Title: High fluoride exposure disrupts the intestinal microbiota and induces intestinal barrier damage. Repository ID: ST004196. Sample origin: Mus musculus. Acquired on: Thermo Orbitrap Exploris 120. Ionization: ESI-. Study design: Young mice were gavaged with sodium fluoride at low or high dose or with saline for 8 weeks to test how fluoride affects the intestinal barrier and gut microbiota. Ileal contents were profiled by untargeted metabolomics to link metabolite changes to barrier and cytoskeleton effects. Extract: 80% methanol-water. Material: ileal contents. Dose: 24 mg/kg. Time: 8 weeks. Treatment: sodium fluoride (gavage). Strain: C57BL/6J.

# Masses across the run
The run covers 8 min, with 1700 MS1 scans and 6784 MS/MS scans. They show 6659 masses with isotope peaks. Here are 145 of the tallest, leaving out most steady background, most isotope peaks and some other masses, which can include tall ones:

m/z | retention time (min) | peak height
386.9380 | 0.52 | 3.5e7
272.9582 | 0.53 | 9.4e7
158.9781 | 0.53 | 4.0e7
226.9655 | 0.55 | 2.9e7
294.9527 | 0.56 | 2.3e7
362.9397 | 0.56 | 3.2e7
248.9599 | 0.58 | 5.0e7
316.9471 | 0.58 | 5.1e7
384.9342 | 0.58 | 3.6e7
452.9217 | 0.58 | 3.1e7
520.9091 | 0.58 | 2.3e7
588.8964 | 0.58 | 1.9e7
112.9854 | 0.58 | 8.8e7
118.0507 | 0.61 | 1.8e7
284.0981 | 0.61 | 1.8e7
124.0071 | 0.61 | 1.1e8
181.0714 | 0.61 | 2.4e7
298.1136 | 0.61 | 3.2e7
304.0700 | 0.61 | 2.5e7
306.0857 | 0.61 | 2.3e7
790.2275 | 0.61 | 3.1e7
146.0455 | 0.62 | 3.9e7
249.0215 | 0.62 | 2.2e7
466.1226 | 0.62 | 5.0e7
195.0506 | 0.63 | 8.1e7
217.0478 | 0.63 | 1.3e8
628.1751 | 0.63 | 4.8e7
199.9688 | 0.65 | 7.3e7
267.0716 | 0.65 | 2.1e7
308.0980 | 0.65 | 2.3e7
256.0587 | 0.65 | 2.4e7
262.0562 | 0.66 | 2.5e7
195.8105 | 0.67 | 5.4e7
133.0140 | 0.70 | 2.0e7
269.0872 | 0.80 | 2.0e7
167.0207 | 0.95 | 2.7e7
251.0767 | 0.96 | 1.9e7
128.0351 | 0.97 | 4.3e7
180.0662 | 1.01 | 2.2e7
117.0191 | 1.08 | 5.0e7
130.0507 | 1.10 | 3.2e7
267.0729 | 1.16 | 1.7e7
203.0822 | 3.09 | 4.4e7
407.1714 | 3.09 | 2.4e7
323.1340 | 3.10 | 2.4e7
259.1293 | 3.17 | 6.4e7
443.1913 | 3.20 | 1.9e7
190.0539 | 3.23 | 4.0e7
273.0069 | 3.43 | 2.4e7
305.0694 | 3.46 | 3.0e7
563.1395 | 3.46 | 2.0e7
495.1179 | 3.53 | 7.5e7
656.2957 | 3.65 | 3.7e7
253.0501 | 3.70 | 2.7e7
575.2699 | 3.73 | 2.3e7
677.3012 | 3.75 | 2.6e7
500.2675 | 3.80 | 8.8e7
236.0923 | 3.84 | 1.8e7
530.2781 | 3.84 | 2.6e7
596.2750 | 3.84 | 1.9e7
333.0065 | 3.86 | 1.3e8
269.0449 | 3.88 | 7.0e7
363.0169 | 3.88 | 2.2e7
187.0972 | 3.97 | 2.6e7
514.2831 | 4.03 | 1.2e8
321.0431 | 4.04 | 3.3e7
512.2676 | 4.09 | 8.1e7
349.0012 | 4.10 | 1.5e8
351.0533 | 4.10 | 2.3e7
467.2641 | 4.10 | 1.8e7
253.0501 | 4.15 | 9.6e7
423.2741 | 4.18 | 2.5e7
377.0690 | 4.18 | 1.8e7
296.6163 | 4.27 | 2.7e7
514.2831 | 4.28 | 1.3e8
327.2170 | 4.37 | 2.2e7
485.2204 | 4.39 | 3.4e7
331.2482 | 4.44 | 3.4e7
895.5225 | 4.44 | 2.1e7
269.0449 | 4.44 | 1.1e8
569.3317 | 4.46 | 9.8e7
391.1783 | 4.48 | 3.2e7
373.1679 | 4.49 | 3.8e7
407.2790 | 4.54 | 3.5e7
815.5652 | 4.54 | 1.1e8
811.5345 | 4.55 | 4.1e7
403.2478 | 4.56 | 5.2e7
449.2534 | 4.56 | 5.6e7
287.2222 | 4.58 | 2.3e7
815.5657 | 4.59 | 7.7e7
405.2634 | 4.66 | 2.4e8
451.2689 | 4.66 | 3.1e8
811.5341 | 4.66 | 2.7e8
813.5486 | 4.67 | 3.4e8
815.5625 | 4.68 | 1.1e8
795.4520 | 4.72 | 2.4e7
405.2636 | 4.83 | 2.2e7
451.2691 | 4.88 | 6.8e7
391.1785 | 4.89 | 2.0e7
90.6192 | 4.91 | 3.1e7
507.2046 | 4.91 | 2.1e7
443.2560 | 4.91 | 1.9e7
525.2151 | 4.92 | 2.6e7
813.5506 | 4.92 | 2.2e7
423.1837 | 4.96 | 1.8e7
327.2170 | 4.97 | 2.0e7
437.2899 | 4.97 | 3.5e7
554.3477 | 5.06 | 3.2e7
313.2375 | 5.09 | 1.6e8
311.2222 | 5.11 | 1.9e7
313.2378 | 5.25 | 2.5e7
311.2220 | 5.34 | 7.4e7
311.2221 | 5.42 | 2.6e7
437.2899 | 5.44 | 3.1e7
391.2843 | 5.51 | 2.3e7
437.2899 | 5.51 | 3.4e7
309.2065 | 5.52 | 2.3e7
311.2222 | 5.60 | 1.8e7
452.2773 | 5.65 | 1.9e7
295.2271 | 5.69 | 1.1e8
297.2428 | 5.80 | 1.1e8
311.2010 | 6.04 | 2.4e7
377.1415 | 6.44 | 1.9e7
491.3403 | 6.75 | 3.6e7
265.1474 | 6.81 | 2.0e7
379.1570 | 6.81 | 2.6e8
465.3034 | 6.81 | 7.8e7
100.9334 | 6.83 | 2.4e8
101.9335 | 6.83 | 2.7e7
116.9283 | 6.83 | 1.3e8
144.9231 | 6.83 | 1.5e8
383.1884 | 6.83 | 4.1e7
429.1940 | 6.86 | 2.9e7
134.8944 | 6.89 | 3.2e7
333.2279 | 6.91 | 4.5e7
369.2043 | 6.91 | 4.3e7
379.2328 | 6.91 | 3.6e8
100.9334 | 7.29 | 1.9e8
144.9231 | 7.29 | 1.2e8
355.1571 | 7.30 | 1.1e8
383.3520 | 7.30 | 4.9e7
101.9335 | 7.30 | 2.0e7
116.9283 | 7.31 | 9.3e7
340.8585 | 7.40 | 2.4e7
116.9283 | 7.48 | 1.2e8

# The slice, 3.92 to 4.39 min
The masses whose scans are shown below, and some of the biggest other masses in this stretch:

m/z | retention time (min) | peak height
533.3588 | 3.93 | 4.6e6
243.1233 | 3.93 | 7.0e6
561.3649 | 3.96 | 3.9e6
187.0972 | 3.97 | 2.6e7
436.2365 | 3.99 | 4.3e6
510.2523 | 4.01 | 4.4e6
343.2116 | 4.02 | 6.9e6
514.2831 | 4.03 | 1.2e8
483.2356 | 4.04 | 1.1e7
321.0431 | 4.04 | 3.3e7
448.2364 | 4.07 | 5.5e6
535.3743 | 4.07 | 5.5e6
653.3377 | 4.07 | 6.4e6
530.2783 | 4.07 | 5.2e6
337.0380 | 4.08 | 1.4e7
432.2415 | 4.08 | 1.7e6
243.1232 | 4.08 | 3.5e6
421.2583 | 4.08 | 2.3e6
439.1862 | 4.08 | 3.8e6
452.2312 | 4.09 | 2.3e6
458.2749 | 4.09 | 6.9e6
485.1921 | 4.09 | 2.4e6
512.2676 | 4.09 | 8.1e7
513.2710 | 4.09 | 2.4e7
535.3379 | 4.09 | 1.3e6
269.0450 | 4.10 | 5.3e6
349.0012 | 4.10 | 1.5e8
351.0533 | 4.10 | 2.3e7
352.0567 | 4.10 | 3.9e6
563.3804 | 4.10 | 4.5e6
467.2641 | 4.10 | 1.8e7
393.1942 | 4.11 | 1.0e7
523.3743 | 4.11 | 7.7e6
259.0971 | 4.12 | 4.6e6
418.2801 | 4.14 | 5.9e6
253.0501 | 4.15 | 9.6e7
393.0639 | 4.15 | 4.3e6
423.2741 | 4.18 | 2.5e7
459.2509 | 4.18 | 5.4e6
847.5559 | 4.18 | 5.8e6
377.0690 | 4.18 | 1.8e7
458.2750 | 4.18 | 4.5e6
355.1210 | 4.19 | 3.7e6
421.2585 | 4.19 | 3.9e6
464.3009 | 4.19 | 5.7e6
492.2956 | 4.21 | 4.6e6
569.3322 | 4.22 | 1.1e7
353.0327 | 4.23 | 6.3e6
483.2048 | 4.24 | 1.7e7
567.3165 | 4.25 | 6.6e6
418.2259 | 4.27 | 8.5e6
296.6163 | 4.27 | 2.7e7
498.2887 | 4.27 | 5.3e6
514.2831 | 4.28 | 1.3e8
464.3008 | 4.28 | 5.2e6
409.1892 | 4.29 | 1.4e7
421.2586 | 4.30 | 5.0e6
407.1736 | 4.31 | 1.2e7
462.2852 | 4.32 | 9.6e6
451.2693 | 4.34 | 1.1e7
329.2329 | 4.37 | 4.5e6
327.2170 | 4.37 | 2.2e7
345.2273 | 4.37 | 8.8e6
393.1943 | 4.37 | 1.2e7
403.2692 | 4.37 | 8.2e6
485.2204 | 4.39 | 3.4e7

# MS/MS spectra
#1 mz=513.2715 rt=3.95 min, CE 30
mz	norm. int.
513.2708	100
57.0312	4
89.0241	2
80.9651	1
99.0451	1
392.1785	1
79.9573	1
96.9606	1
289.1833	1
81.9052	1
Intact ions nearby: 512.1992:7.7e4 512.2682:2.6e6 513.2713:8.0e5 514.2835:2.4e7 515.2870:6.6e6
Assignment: Small ions: 99.0451 C5H7O2-, 89.0241 C3H5O3-. No formula scored well. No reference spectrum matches.

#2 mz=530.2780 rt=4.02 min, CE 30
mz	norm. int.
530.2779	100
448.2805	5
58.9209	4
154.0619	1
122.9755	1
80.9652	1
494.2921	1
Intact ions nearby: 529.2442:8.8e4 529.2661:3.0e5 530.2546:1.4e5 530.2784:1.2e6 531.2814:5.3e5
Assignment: Ion formula probably C26H44NO8S-. A better scan would help confirm this.

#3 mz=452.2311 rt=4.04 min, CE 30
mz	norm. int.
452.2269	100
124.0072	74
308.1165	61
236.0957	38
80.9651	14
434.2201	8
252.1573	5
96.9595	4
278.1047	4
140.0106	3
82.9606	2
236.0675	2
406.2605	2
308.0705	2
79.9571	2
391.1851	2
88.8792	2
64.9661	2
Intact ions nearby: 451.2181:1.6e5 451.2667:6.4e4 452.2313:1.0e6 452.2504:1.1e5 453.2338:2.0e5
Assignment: Neutral losses: H2O to 434.2201. Formula candidates: C20H38NO8S-, score 0.73. Top candidate: [M-H]- of C20H39NO8S. If C20H38NO8S-: assigned ions: 434.2201 C20H36NO7S-, 308.1165 C12H22NO6S-, 236.0957 C9H18NO4S-, 124.0072 C2H6NO3S-, 96.9595 HO4S-, 80.9651 HO3S-. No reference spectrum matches.

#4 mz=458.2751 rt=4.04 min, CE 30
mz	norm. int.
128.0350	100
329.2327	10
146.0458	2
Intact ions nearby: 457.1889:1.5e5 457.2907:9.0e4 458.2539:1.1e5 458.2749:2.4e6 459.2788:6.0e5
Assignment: Ion C23H40NO8-, likely [M-H]- of C23H41NO8; structure open. Confidence 0.85. Class: Carboxylic acids and derivatives.
Peak assignments:
329.2327 = C18H33O5-
128.0350 = C5H6NO3-

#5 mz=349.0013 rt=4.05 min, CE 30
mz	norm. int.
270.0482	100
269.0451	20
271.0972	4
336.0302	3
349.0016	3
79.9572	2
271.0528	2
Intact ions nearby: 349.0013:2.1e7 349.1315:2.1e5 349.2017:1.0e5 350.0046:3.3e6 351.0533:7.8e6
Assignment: Ion formula probably C15H9O8S-. Some main peaks are unassigned, so the spectrum may be mixed.

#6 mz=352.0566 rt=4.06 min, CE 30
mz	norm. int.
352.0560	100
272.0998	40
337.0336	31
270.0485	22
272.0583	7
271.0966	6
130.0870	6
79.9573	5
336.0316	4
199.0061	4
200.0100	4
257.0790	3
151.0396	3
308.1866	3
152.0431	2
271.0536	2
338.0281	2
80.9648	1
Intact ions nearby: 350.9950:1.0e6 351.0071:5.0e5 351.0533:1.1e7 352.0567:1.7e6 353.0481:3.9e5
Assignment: Composition C16H15O7S-; not identified further. The selected precursor is its M+1 isotope peak.

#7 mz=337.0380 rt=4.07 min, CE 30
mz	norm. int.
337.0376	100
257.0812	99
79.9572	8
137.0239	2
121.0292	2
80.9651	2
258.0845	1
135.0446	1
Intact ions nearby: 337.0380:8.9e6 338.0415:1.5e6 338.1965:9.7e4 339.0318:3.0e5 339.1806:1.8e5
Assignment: Composition C15H13O7S-; not identified further. Confidence 0.98.
Peak assignments:
337.0376 = precursor
257.0812 = C15H13O4- (loss of SO3)

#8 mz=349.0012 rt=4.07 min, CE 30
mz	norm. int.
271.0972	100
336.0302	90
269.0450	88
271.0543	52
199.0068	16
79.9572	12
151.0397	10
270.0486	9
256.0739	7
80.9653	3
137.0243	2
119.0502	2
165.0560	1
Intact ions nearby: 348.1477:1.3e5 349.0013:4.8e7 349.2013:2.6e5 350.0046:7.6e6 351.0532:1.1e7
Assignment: Ion C15H9O8S-, likely [M-H]- of C15H10O8S; structure open. Some main peaks are unassigned, so the spectrum may be mixed.

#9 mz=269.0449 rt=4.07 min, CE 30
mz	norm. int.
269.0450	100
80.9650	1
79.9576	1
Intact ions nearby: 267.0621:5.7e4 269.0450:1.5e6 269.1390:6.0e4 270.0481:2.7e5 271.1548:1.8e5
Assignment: Appears at about the same time as scan 8, whose fragments include this mass, so it may be a piece broken off in the ion source. Without that clue: Composition C15H9O5-; not identified further. May be an in-source fragment.

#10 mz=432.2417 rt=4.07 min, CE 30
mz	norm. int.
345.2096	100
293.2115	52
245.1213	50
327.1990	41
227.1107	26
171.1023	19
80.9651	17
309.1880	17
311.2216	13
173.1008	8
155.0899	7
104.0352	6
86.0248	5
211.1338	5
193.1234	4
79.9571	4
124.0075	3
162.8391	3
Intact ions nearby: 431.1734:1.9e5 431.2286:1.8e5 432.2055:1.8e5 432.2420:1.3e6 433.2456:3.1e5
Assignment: Ion formula probably C21H38NO6S-. Confidence 0.51.
Peak assignments:
345.2096 = C18H33O4S- (loss of C3H5NO2)
327.1990 = C18H31O3S-
311.2216 = C18H31O4-
309.1880 = C18H29O2S-
293.2115 = C18H29O3-
245.1213 = C12H21O3S-
227.1107 = C12H19O2S-
211.1338 = C12H19O3-
193.1234 = C12H17O2-
173.1008 = C9H17OS-
171.1023 = C9H15O3-
155.0899 = C9H15S-
104.0352 = C3H6NO3-
86.0248 = C3H4NO2-
80.9651 = HO3S-

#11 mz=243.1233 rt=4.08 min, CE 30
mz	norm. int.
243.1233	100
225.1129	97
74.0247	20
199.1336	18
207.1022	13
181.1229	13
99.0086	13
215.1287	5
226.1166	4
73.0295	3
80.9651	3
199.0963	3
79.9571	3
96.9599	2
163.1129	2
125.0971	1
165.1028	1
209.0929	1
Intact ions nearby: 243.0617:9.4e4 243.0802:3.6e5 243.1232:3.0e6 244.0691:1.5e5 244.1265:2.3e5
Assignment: [M-H]-, C12H20O5, O=C(O)CCCCCCCC(=O)CCC(=O)O, 4-Oxododecanedioic acid [level 2]. (Organic acids and derivatives > Keto acids and derivatives).
Peak assignments:
243.1233 = precursor
225.1129 = C12H17O4- (loss of H2O)
207.1022 = C12H15O3- (loss of 2 H2O)
199.1336 = C11H19O3- (loss of CO2)
181.1229 = C11H17O2- (loss of CH2O3)
163.1129 = C11H15O- (loss of CH4O4)
125.0971 = C8H13O-
99.0086 = C4H3O3- from *C(=O)CCC(=O)O

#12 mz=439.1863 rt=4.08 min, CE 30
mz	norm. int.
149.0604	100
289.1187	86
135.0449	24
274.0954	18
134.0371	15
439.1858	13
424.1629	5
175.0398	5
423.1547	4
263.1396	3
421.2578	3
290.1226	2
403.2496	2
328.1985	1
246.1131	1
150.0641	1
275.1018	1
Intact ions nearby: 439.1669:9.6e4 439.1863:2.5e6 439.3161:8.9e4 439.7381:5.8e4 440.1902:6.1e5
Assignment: C24H28N2O6, [M-H]-: Diferuloyl putrescine or an isomer (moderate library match). COc1cc(C=CC(=O)NCCCCNC(=O)C=Cc2ccc(O)c(OC)c2)ccc1O. Class: Benzenoids / Phenols.
Peak assignments:
439.1858 = precursor
289.1187 = C15H17N2O4-
274.0954 = C14H14N2O4-•
175.0398 = C10H7O3-
149.0604 = C9H9O2-
135.0449 = C8H7O2-
134.0371 = C8H6O2-•

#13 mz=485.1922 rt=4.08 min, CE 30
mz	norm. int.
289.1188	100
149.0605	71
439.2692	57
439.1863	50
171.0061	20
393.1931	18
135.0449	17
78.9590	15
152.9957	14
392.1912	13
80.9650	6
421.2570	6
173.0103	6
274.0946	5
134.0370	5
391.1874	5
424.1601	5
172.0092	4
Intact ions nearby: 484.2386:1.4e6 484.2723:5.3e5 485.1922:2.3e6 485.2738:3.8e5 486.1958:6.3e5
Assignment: Elutes with scan 12, and together they fit one molecule, C24H28N2O6, as [M-H]- there and [M+HCOO]- here. The ion is then C25H29N2O8-.
Peak assignments:
439.1863 = C24H27N2O6- (loss of CH2O2)
393.1931 = C24H27NO4-•
289.1188 = C15H17N2O4-
149.0605 = C9H9O2-
135.0449 = C8H7O2-

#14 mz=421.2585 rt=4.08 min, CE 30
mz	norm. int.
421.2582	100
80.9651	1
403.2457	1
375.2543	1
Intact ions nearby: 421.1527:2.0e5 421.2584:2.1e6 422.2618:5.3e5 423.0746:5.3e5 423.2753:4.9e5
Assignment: Composition C24H37O6-; not identified further.

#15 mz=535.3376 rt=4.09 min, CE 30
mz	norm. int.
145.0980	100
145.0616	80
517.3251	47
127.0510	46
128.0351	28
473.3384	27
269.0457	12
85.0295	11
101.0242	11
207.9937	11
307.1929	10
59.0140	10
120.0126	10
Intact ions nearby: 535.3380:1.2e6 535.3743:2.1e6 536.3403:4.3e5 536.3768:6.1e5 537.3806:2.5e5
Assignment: Likely Gln-CA, CC(CCC(=O)NC(CCC(N)=O)C(=O)O)C1CCC2C3C(O)CC4CC(O)CCC4(C)C3CC(O)C12C or a close isomer (C29H48N2O7, [M-H]-). Confidence 0.83. Class: Steroids and steroid derivatives. The spectrum may be mixed.
Peak assignments:
473.3384 = C28H45N2O4- (loss of CH2O3)
269.0457 = C15H9O5-
145.0980 = C6H13N2O2-
145.0616 = C5H9N2O3-
128.0351 = C5H6NO3-
127.0510 = C5H7N2O2-
101.0242 = C4H5O3-
85.0295 = C4H5O2-
59.0140 = C2H3O2-

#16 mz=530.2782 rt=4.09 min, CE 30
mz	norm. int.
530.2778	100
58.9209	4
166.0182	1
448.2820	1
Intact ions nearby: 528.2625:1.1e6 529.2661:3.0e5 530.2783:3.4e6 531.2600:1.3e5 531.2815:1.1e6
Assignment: Ion formula probably C26H44NO8S-. A better scan would help confirm this.

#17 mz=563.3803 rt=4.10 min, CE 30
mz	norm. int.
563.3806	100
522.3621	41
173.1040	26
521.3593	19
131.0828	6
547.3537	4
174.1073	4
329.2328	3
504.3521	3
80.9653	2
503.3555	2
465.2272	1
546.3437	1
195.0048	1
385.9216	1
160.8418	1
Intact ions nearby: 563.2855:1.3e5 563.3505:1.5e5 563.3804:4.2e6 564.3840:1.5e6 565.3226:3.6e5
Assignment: Composition C30H51N4O6-; not identified further. Confidence 0.99. Class: Steroids and steroid derivatives.
Peak assignments:
563.3806 = precursor
521.3593 = C29H49N2O6- (loss of CH2N2)
329.2328 = C18H33O5-
173.1040 = C6H13N4O2-
131.0828 = C5H11N2O2-

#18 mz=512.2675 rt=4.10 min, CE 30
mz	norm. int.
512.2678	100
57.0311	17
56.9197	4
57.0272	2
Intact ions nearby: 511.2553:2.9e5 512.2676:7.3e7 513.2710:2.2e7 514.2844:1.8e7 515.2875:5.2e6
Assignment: Ion formula probably C26H42NO7S-. Another ion of the same compound would help confirm this.

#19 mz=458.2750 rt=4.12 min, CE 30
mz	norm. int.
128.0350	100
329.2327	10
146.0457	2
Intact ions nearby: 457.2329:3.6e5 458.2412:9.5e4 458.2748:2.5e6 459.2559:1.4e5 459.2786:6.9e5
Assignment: Ion C23H40NO8-, likely [M-H]- of C23H41NO8; structure open. Confidence 0.85. Class: Carboxylic acids and derivatives.
Peak assignments:
329.2327 = C18H33O5-
128.0350 = C5H6NO3-

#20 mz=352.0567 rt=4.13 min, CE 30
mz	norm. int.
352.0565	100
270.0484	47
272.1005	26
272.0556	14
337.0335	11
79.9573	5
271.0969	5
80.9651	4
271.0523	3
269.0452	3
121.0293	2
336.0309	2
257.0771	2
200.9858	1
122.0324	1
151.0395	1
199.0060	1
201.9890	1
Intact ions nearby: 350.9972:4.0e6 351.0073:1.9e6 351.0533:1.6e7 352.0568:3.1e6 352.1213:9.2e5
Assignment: Composition C16H15O7S-; not identified further. The selected precursor is its M+1 isotope peak.

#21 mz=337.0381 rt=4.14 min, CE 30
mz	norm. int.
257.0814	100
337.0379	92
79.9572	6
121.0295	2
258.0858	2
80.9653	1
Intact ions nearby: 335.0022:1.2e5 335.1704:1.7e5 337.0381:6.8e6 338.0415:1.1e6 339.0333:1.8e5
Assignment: Composition C15H13O7S-; not identified further. Confidence 0.98.
Peak assignments:
337.0379 = precursor
257.0814 = C15H13O4- (loss of SO3)

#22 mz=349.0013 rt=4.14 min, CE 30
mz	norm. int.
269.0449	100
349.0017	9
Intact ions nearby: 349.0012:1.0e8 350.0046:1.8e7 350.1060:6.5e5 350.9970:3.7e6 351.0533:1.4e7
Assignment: Ion C15H9O8S-, likely [M-H]- of C15H10O8S; structure open. A better scan would help confirm this. Confidence 0.87.
Peak assignments:
349.0017 = precursor
269.0449 = C15H9O5- (loss of SO3)

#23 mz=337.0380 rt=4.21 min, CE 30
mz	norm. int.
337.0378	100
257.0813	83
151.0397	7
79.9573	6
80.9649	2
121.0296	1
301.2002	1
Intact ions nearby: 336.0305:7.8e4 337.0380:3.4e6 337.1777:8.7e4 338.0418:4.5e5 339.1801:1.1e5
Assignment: Composition C15H13O7S-; not identified further. Confidence 0.98.
Peak assignments:
337.0378 = precursor
257.0813 = C15H13O4- (loss of SO3)
151.0397 = C8H7O3-

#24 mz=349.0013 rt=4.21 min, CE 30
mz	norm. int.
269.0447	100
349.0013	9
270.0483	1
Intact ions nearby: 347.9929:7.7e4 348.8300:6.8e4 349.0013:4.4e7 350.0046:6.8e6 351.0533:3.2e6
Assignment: Ion C15H9O8S-, likely [M-H]- of C15H10O8S; structure open. Confidence 0.96.
Peak assignments:
349.0013 = precursor
269.0447 = C15H9O5- (loss of SO3)

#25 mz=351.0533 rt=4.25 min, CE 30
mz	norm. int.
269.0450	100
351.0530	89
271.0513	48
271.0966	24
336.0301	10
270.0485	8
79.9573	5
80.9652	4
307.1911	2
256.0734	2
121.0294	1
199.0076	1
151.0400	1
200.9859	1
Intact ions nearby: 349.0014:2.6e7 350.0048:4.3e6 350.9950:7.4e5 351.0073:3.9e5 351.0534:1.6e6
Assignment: Ion C16H15O7S-, likely [M-H]- of C16H16O7S; structure open. Confidence 0.90.
Peak assignments:
351.0530 = precursor
336.0301 = C15H12O7S-•
271.0966 = C16H15O4- (loss of SO3)
269.0450 = C15H9O5-

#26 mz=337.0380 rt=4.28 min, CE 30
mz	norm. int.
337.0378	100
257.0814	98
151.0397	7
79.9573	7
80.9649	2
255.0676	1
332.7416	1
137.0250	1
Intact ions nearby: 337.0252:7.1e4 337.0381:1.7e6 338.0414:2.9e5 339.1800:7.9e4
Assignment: Composition C15H13O7S-; not identified further. Confidence 0.98.
Peak assignments:
337.0378 = precursor
257.0814 = C15H13O4- (loss of SO3)
151.0397 = C8H7O3-

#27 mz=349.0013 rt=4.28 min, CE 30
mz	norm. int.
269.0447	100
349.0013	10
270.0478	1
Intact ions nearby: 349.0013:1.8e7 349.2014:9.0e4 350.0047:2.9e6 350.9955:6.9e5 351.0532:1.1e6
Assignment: Ion C15H9O8S-, likely [M-H]- of C15H10O8S; structure open. Confidence 0.96.
Peak assignments:
349.0013 = precursor
269.0447 = C15H9O5- (loss of SO3)

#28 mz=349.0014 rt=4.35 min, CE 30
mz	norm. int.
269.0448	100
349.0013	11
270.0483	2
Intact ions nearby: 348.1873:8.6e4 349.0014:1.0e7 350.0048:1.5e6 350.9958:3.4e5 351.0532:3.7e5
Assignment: Ion C15H9O8S-, likely [M-H]- of C15H10O8S; structure open. Confidence 0.96.
Peak assignments:
349.0013 = precursor
269.0448 = C15H9O5- (loss of SO3)

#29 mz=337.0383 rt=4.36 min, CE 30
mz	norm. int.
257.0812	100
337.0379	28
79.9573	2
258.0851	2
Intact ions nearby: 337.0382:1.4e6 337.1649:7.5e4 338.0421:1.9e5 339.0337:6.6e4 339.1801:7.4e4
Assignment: Ion C15H13O7S-, likely [M-H]- of C15H14O7S; structure open. Confidence 0.98.
Peak assignments:
337.0379 = precursor
257.0812 = C15H13O4- (loss of SO3)

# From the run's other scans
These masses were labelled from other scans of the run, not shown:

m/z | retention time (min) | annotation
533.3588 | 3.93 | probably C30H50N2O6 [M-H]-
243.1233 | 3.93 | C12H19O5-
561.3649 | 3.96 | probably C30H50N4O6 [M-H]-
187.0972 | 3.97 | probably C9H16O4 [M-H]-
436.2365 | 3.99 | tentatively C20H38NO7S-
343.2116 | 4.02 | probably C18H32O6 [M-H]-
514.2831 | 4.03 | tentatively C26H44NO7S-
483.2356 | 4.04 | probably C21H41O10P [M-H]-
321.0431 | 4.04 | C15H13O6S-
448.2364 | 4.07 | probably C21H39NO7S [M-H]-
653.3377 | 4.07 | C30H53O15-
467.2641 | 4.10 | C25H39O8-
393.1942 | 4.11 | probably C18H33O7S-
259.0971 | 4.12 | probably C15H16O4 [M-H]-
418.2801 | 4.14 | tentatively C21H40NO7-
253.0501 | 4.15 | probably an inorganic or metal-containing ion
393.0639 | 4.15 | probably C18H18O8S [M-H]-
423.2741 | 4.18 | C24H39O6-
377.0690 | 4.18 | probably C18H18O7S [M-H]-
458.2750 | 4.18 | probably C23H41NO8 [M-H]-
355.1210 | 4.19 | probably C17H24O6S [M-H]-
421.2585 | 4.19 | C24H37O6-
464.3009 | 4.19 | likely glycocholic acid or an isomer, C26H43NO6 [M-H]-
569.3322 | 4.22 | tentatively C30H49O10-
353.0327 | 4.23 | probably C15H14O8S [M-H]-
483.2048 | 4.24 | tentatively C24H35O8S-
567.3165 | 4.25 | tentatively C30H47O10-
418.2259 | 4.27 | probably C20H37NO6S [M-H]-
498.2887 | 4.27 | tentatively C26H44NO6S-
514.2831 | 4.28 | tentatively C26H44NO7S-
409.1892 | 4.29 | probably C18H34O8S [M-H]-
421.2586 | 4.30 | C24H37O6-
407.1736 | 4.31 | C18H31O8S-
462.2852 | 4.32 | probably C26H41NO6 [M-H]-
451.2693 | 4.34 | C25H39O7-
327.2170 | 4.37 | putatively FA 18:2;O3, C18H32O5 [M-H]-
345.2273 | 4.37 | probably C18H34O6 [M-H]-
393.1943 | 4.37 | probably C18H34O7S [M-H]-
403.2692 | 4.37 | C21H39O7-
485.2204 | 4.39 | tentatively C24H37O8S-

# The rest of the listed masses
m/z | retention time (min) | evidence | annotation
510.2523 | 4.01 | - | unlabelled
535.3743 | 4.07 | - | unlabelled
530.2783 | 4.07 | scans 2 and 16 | tentatively C26H44NO8S-
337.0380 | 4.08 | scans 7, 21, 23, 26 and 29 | probably C15H14O7S [M-H]-
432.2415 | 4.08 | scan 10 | tentatively C21H38NO6S-
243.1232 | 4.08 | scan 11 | putatively 4-Oxododecanedioic acid, C12H20O5 [M-H]-
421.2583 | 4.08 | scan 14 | probably C24H37O6-
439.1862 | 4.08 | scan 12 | tentatively Diferuloyl putrescine or an isomer, C24H28N2O6 [M-H]-
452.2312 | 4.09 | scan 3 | unlabelled
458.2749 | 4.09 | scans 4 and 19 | probably C23H41NO8 [M-H]-
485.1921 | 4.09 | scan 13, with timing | probably [M+HCOO]- of the molecule that gives 439.1862 (tentatively Diferuloyl putrescine or an isomer)
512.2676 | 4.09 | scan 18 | tentatively C26H42NO7S-
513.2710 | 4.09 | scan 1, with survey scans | probably an isotope peak of 512.2676
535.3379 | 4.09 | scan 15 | likely Gln-CA or an isomer, C29H48N2O7 [M-H]- (the spectrum may be mixed)
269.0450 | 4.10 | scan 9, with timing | C15H9O5-, probably an in-source fragment of the molecule that gives 349.0012 (C15H10O8S)
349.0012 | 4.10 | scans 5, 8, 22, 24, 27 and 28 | probably C15H10O8S [M-H]- (the spectrum may be mixed)
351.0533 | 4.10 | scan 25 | probably C16H16O7S [M-H]-
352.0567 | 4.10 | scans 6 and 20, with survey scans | probably an isotope peak of 351.0533
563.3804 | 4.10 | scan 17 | C30H51N4O6-
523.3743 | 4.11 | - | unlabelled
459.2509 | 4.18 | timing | probably [M+Cl]- of the molecule that gives 423.2741 (C24H40O6)
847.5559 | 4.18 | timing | probably [2M-H]- of the molecule that gives 423.2741 (C24H40O6)
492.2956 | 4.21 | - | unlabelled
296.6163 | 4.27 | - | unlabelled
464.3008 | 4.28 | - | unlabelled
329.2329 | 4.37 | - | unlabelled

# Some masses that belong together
- At 4.08 min, 2 masses probably come from one molecule, tentatively Diferuloyl putrescine or an isomer (C24H28N2O6): 439.1862 [M-H]- and 485.1921 [M+HCOO]-.
- At 4.10 min, 2 masses probably come from one molecule, C15H10O8S: 349.0012 [M-H]- and 269.0450 fragment.
- At 4.18 min, 3 masses probably come from one molecule, C24H40O6: 423.2741 [M-H]-, 459.2509 [M+Cl]- and 847.5559 [2M-H]-.